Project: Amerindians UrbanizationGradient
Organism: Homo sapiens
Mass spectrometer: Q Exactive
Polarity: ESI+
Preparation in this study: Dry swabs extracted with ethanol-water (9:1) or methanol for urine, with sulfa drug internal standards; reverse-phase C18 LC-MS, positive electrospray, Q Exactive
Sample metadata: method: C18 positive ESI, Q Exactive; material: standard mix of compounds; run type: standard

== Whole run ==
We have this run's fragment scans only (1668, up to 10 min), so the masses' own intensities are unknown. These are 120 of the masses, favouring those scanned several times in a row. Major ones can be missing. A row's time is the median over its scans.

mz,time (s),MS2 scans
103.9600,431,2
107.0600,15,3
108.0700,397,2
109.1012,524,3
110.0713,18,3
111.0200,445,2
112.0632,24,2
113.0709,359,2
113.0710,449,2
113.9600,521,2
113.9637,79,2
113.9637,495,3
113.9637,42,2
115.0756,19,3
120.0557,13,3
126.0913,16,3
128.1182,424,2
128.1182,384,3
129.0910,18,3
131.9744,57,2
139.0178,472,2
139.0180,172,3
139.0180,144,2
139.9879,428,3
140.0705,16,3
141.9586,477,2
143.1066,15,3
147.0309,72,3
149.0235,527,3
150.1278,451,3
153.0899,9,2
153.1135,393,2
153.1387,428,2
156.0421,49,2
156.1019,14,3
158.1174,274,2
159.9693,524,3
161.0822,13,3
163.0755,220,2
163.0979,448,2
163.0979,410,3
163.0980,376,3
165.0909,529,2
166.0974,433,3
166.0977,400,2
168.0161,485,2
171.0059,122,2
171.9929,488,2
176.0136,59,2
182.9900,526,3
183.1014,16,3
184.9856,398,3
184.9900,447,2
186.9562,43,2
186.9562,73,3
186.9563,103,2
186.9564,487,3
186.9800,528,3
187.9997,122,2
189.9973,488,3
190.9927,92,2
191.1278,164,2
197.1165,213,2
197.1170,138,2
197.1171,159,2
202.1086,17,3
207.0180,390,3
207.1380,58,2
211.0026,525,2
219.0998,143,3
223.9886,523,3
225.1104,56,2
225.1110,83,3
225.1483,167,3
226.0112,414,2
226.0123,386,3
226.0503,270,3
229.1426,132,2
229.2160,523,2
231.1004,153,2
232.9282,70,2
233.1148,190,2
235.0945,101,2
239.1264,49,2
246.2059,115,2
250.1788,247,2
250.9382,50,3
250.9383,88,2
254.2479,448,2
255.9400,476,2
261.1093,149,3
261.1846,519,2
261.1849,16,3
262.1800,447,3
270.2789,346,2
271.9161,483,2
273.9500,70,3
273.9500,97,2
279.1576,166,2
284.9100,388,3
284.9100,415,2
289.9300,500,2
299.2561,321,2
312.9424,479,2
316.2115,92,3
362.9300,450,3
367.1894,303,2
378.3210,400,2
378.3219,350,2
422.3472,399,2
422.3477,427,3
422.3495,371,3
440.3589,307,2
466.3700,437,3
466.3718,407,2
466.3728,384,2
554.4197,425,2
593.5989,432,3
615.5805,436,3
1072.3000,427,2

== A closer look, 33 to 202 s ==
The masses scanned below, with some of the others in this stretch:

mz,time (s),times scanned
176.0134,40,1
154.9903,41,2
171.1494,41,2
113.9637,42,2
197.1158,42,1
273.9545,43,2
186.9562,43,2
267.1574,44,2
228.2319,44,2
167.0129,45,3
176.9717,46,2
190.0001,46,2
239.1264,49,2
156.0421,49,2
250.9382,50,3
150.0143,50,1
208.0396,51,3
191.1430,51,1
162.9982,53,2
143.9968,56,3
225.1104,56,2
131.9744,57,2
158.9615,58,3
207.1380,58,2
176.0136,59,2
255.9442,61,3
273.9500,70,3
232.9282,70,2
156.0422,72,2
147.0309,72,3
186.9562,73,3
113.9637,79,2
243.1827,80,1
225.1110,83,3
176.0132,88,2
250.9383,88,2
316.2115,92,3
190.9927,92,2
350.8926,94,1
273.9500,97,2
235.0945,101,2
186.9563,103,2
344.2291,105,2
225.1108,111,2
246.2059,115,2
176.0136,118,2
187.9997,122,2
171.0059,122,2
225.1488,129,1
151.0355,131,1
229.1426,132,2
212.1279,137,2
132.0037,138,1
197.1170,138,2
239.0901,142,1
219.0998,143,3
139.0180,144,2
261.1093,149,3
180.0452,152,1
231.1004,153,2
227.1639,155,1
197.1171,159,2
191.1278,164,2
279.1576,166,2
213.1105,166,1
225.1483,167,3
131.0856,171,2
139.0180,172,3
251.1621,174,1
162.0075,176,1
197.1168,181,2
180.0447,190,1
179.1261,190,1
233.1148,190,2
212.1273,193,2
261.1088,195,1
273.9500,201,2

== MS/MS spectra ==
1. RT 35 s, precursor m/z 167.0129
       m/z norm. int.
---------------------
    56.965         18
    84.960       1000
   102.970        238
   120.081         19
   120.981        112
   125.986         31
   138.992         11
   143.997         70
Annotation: Likely inorganic or metal-containing ion. Estimated probability 0.80.

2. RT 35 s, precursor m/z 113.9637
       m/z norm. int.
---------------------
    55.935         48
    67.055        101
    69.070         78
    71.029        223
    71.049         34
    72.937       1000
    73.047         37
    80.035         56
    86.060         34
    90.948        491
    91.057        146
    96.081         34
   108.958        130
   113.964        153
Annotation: Probably not a sample metabolite as such: iron adduct ion, FeC2H4NO+. Estimated probability 0.97.

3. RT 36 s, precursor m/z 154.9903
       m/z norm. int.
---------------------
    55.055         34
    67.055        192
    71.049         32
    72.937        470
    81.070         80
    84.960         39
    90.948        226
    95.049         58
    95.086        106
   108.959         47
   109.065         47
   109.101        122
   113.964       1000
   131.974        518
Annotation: Likely inorganic or metal-containing ion. Estimated probability 0.80.

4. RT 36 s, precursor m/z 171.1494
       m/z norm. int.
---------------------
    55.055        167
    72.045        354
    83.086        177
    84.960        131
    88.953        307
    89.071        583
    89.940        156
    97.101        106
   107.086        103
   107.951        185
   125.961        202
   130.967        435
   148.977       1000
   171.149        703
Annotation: Ion formula probably C9H19N2O+. Some main peaks are unassigned, so the spectrum may be mixed.

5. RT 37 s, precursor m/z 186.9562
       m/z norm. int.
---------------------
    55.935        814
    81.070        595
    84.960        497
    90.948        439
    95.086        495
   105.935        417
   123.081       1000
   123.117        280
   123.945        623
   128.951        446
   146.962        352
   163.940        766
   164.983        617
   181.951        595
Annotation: Likely inorganic or metal-containing ion. Estimated probability 0.80.

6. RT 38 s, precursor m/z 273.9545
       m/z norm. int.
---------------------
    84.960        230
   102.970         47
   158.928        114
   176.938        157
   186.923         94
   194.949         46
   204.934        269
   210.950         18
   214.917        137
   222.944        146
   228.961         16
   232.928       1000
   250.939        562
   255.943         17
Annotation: Likely inorganic or metal-containing ion. Estimated probability 0.80.

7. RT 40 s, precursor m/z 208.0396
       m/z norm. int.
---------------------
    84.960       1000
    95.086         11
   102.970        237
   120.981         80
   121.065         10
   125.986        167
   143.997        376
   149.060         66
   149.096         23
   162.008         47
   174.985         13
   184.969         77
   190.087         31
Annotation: Probably not a sample metabolite as such: calcium adduct ion, CaC7H10N3O2+. Estimated probability 0.80.

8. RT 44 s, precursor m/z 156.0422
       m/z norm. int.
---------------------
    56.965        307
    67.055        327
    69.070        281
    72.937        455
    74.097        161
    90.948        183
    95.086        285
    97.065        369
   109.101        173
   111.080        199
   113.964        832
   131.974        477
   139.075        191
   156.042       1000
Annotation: Ion formula probably C8H7NNaO+. This ion alone may not settle the call. Some main peaks are unassigned, so the spectrum may be mixed.

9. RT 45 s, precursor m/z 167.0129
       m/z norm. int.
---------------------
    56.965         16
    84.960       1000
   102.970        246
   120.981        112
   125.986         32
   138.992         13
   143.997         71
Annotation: Likely inorganic or metal-containing ion. Estimated probability 0.80.

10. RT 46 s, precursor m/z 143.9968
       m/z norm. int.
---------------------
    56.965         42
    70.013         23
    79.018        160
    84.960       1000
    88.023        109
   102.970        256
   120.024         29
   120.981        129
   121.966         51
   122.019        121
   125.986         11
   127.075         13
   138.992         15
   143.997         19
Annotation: Likely inorganic or metal-containing ion. Estimated probability 0.80.

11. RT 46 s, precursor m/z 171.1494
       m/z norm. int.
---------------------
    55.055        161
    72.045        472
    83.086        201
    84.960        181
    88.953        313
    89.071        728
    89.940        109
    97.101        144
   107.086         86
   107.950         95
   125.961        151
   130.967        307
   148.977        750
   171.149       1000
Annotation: Ion formula C9H19N2O+; adduct and structure open. Estimated probability 0.96.
Ranked candidates for C9H18N2O [M+H]+:
  0.37 3-Cyclohexyl-1,1-dimethylurea, CN(C)C(=O)NC1CCCCC1
  0.63 none of these
Peaks:
  171.149: C9H19N2O+ precursor
  107.086: C8H11+
  97.101: C7H13+ loss of C2H6N2O
  89.071: C3H9N2O+ loss of C6H10
  83.086: C6H11+ loss of C3H8N2O
  72.045: C3H6NO+ loss of C6H13N
  55.055: C4H7+ loss of C5H12N2O

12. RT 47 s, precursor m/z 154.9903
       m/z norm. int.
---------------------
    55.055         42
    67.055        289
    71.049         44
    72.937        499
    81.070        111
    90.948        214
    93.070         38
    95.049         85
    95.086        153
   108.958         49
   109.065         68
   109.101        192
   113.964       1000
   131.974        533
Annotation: Probably not a sample metabolite as such: iron adduct ion, FeC4H7N2O+. Estimated probability 0.95.

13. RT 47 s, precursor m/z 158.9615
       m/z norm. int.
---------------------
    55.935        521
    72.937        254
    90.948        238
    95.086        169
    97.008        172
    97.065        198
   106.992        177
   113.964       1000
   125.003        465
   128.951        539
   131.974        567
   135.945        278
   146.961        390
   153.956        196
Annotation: Likely salt cluster ion. Estimated probability 0.80.

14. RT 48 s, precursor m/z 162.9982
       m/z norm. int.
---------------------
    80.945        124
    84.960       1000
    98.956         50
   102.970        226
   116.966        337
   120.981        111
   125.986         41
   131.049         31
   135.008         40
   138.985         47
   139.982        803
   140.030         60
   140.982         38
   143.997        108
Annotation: Likely inorganic or metal-containing ion. A better scan would help confirm this. Estimated probability 0.71.

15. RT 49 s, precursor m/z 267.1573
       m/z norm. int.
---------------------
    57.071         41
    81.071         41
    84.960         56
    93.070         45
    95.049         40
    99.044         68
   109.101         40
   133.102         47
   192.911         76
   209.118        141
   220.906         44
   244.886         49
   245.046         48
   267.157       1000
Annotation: Ion formula probably C15H23O4+. A better scan would help confirm this. Estimated probability 0.53.
Peaks:
  267.157: C15H23O4+ precursor
  209.118: C12H17O3+ loss of C3H6O
  133.102: C10H13+ loss of C5H10O4
  109.101: C8H13+ loss of C7H10O4
  99.044: C5H7O2+ loss of C10H16O2
  95.049: C6H7O+ loss of C9H16O3
  93.070: C7H9+ loss of C8H14O4
  81.071: C6H9+ loss of C9H14O4
  57.071: C4H9+

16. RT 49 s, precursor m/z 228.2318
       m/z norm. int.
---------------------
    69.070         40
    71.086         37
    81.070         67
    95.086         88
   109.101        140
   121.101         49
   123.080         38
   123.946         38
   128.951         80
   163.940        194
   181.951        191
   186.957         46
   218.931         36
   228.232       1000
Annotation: Ion formula probably C14H30NO+. A better scan would help confirm this.

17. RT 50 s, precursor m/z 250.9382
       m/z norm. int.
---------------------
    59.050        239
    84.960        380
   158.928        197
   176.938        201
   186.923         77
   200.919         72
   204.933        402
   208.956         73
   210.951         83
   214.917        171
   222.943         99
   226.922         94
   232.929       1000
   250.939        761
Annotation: Likely inorganic or metal-containing ion. Estimated probability 0.80.

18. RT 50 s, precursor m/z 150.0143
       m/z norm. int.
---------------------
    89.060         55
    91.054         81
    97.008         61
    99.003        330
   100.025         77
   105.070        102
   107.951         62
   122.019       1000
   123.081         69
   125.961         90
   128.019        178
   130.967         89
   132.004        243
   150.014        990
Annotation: Precursor loses H2O to 132.004, CO to 122.019. No confident formula. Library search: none.

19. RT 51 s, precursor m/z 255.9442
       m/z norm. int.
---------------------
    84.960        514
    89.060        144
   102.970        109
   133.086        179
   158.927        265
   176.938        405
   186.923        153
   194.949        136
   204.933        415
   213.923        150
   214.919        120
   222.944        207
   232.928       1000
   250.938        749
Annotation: Likely inorganic or metal-containing ion. Estimated probability 0.80.

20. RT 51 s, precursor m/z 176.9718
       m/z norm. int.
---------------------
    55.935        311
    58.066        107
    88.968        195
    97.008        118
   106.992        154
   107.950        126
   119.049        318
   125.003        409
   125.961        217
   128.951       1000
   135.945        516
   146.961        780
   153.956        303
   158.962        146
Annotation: Likely inorganic or metal-containing ion. Estimated probability 0.80.

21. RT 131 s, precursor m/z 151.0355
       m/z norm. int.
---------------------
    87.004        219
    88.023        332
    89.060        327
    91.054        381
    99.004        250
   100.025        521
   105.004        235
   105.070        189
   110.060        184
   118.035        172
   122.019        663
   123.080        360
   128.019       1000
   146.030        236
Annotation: No confident formula. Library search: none.

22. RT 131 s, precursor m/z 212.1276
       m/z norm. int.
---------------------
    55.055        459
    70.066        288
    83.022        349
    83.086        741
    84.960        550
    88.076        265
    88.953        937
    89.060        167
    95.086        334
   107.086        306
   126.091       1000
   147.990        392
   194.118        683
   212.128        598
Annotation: Ion formula probably C11H18NO3+. Estimated probability 0.81.
Peaks:
  212.128: C11H18NO3+ precursor
  194.118: C11H16NO2+ loss of H2O
  126.091: C7H12NO+ loss of C4H6O2
  107.086: C8H11+ loss of C3H7NO3
  95.086: C7H11+ loss of C4H7NO3
  88.076: C4H10NO+ loss of C7H8O2
  83.086: C6H11+ loss of C5H7NO3
  70.066: C4H8N+ loss of C7H10O3
  55.055: C4H7+ loss of C7H11NO3

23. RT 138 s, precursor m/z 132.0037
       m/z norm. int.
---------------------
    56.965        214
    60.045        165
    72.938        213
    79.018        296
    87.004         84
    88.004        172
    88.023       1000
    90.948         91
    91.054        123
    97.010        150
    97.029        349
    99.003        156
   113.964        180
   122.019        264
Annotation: No confident formula. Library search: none.

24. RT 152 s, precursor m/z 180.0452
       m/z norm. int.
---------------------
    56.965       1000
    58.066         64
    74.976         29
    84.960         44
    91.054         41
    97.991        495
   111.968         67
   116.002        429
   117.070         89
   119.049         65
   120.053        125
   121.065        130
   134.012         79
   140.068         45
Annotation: Probably not a sample metabolite as such: calcium adduct ion, CaC6H10N3O+. Estimated probability 0.52.

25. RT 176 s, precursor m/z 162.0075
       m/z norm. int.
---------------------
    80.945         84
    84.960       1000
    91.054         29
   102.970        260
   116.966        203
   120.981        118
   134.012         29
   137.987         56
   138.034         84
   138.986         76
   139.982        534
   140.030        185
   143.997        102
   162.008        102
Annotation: Likely inorganic or metal-containing ion. Estimated probability 0.80.

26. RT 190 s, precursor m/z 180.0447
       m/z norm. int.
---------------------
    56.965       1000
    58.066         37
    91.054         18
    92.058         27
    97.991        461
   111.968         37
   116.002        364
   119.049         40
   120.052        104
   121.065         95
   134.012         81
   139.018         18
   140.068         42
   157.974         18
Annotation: Probably not a sample metabolite as such: calcium adduct ion, CaC6H10N3O+. Estimated probability 0.77.

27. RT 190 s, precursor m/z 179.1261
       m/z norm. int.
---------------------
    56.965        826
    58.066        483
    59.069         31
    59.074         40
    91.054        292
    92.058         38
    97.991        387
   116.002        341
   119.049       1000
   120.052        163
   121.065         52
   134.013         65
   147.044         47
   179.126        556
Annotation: Ion formula C11H16NO+; adduct and structure open. What was isolated is the M+1 isotope of that ion. Estimated probability 0.98.

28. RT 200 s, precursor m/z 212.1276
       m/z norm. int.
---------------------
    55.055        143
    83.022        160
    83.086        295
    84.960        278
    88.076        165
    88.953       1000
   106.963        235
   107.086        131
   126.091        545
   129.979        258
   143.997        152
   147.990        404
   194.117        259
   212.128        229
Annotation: Ion formula probably C11H18NO3+. Some main peaks are unassigned, so the spectrum may be mixed.

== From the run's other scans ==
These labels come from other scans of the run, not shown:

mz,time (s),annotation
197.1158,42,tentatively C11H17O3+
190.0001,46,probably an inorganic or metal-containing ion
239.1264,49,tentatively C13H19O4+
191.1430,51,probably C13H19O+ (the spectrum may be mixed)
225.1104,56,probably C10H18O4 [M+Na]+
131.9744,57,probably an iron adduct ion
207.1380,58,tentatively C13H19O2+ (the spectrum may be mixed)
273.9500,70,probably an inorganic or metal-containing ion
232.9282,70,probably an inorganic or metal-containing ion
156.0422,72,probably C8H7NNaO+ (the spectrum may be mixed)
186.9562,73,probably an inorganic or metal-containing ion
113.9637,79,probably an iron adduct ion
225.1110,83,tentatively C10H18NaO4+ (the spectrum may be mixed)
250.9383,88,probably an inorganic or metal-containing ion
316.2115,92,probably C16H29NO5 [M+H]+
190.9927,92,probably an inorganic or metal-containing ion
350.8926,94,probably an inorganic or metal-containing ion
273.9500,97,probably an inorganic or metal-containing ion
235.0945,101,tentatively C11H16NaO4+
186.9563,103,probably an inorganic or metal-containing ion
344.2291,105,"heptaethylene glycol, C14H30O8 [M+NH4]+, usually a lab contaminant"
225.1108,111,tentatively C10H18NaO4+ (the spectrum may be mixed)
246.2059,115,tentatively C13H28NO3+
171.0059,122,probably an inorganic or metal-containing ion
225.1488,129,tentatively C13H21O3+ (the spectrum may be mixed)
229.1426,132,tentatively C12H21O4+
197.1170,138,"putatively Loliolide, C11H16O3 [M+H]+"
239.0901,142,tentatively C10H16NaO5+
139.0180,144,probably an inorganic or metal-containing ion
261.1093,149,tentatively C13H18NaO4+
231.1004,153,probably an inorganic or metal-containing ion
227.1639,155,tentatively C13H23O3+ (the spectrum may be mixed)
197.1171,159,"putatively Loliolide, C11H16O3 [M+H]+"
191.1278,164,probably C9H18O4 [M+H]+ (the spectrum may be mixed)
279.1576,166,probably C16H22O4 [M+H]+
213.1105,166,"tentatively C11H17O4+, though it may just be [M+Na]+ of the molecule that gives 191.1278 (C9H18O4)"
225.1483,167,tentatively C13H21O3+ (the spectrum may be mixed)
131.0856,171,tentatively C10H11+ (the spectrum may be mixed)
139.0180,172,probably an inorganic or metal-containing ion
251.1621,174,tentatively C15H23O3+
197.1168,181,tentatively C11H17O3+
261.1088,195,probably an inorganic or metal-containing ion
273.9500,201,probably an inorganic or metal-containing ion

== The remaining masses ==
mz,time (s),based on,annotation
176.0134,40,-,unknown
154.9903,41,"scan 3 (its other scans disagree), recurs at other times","probably an inorganic or metal-containing ion (perhaps background, or a peak's tail)"
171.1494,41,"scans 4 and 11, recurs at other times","tentatively C9H19N2O+ (the spectrum may be mixed) (perhaps background, or a peak's tail)"
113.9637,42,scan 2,probably an iron adduct ion
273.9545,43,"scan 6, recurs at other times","probably an inorganic or metal-containing ion (perhaps background, or a peak's tail)"
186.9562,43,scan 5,probably an inorganic or metal-containing ion
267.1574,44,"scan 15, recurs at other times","tentatively C15H23O4+ (perhaps background, or a peak's tail)"
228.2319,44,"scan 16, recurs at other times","tentatively C14H30NO+ (perhaps background, or a peak's tail)"
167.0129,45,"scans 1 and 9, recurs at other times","probably an inorganic or metal-containing ion (perhaps background, or a peak's tail)"
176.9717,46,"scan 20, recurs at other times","probably an inorganic or metal-containing ion (perhaps background, or a peak's tail)"
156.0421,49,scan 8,tentatively C8H7NNaO+ (the spectrum may be mixed)
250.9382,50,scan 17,probably an inorganic or metal-containing ion
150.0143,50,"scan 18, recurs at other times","unknown (perhaps background, or a peak's tail)"
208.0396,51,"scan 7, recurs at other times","probably a calcium adduct ion (perhaps background, or a peak's tail)"
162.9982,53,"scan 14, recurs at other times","probably an inorganic or metal-containing ion (perhaps background, or a peak's tail)"
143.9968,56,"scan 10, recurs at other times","probably an inorganic or metal-containing ion (perhaps background, or a peak's tail)"
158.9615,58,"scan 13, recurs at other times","probably a salt cluster ion (perhaps background, or a peak's tail)"
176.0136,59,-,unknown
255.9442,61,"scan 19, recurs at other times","probably an inorganic or metal-containing ion (perhaps background, or a peak's tail)"
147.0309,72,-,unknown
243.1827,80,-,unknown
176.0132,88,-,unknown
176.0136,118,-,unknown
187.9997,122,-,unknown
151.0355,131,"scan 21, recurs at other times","unknown (perhaps background, or a peak's tail)"
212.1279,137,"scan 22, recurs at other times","tentatively C11H18NO3+ (perhaps background, or a peak's tail)"
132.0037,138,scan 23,unknown
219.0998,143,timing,probably [M+Na]+ of the molecule that gives 197.1170 (putatively Loliolide)
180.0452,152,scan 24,probably a calcium adduct ion
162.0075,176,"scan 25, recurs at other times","probably an inorganic or metal-containing ion (perhaps background, or a peak's tail)"
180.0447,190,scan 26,probably a calcium adduct ion
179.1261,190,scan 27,perhaps an isotope peak of C11H16NO+
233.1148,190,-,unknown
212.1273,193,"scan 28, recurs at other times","tentatively C11H18NO3+ (the spectrum may be mixed) (perhaps background, or a peak's tail)"

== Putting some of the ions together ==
- At 138 s, 2 masses probably come from one molecule, putatively Loliolide (C11H16O3): 197.1170 [M+H]+ and 219.0998 [M+Na]+.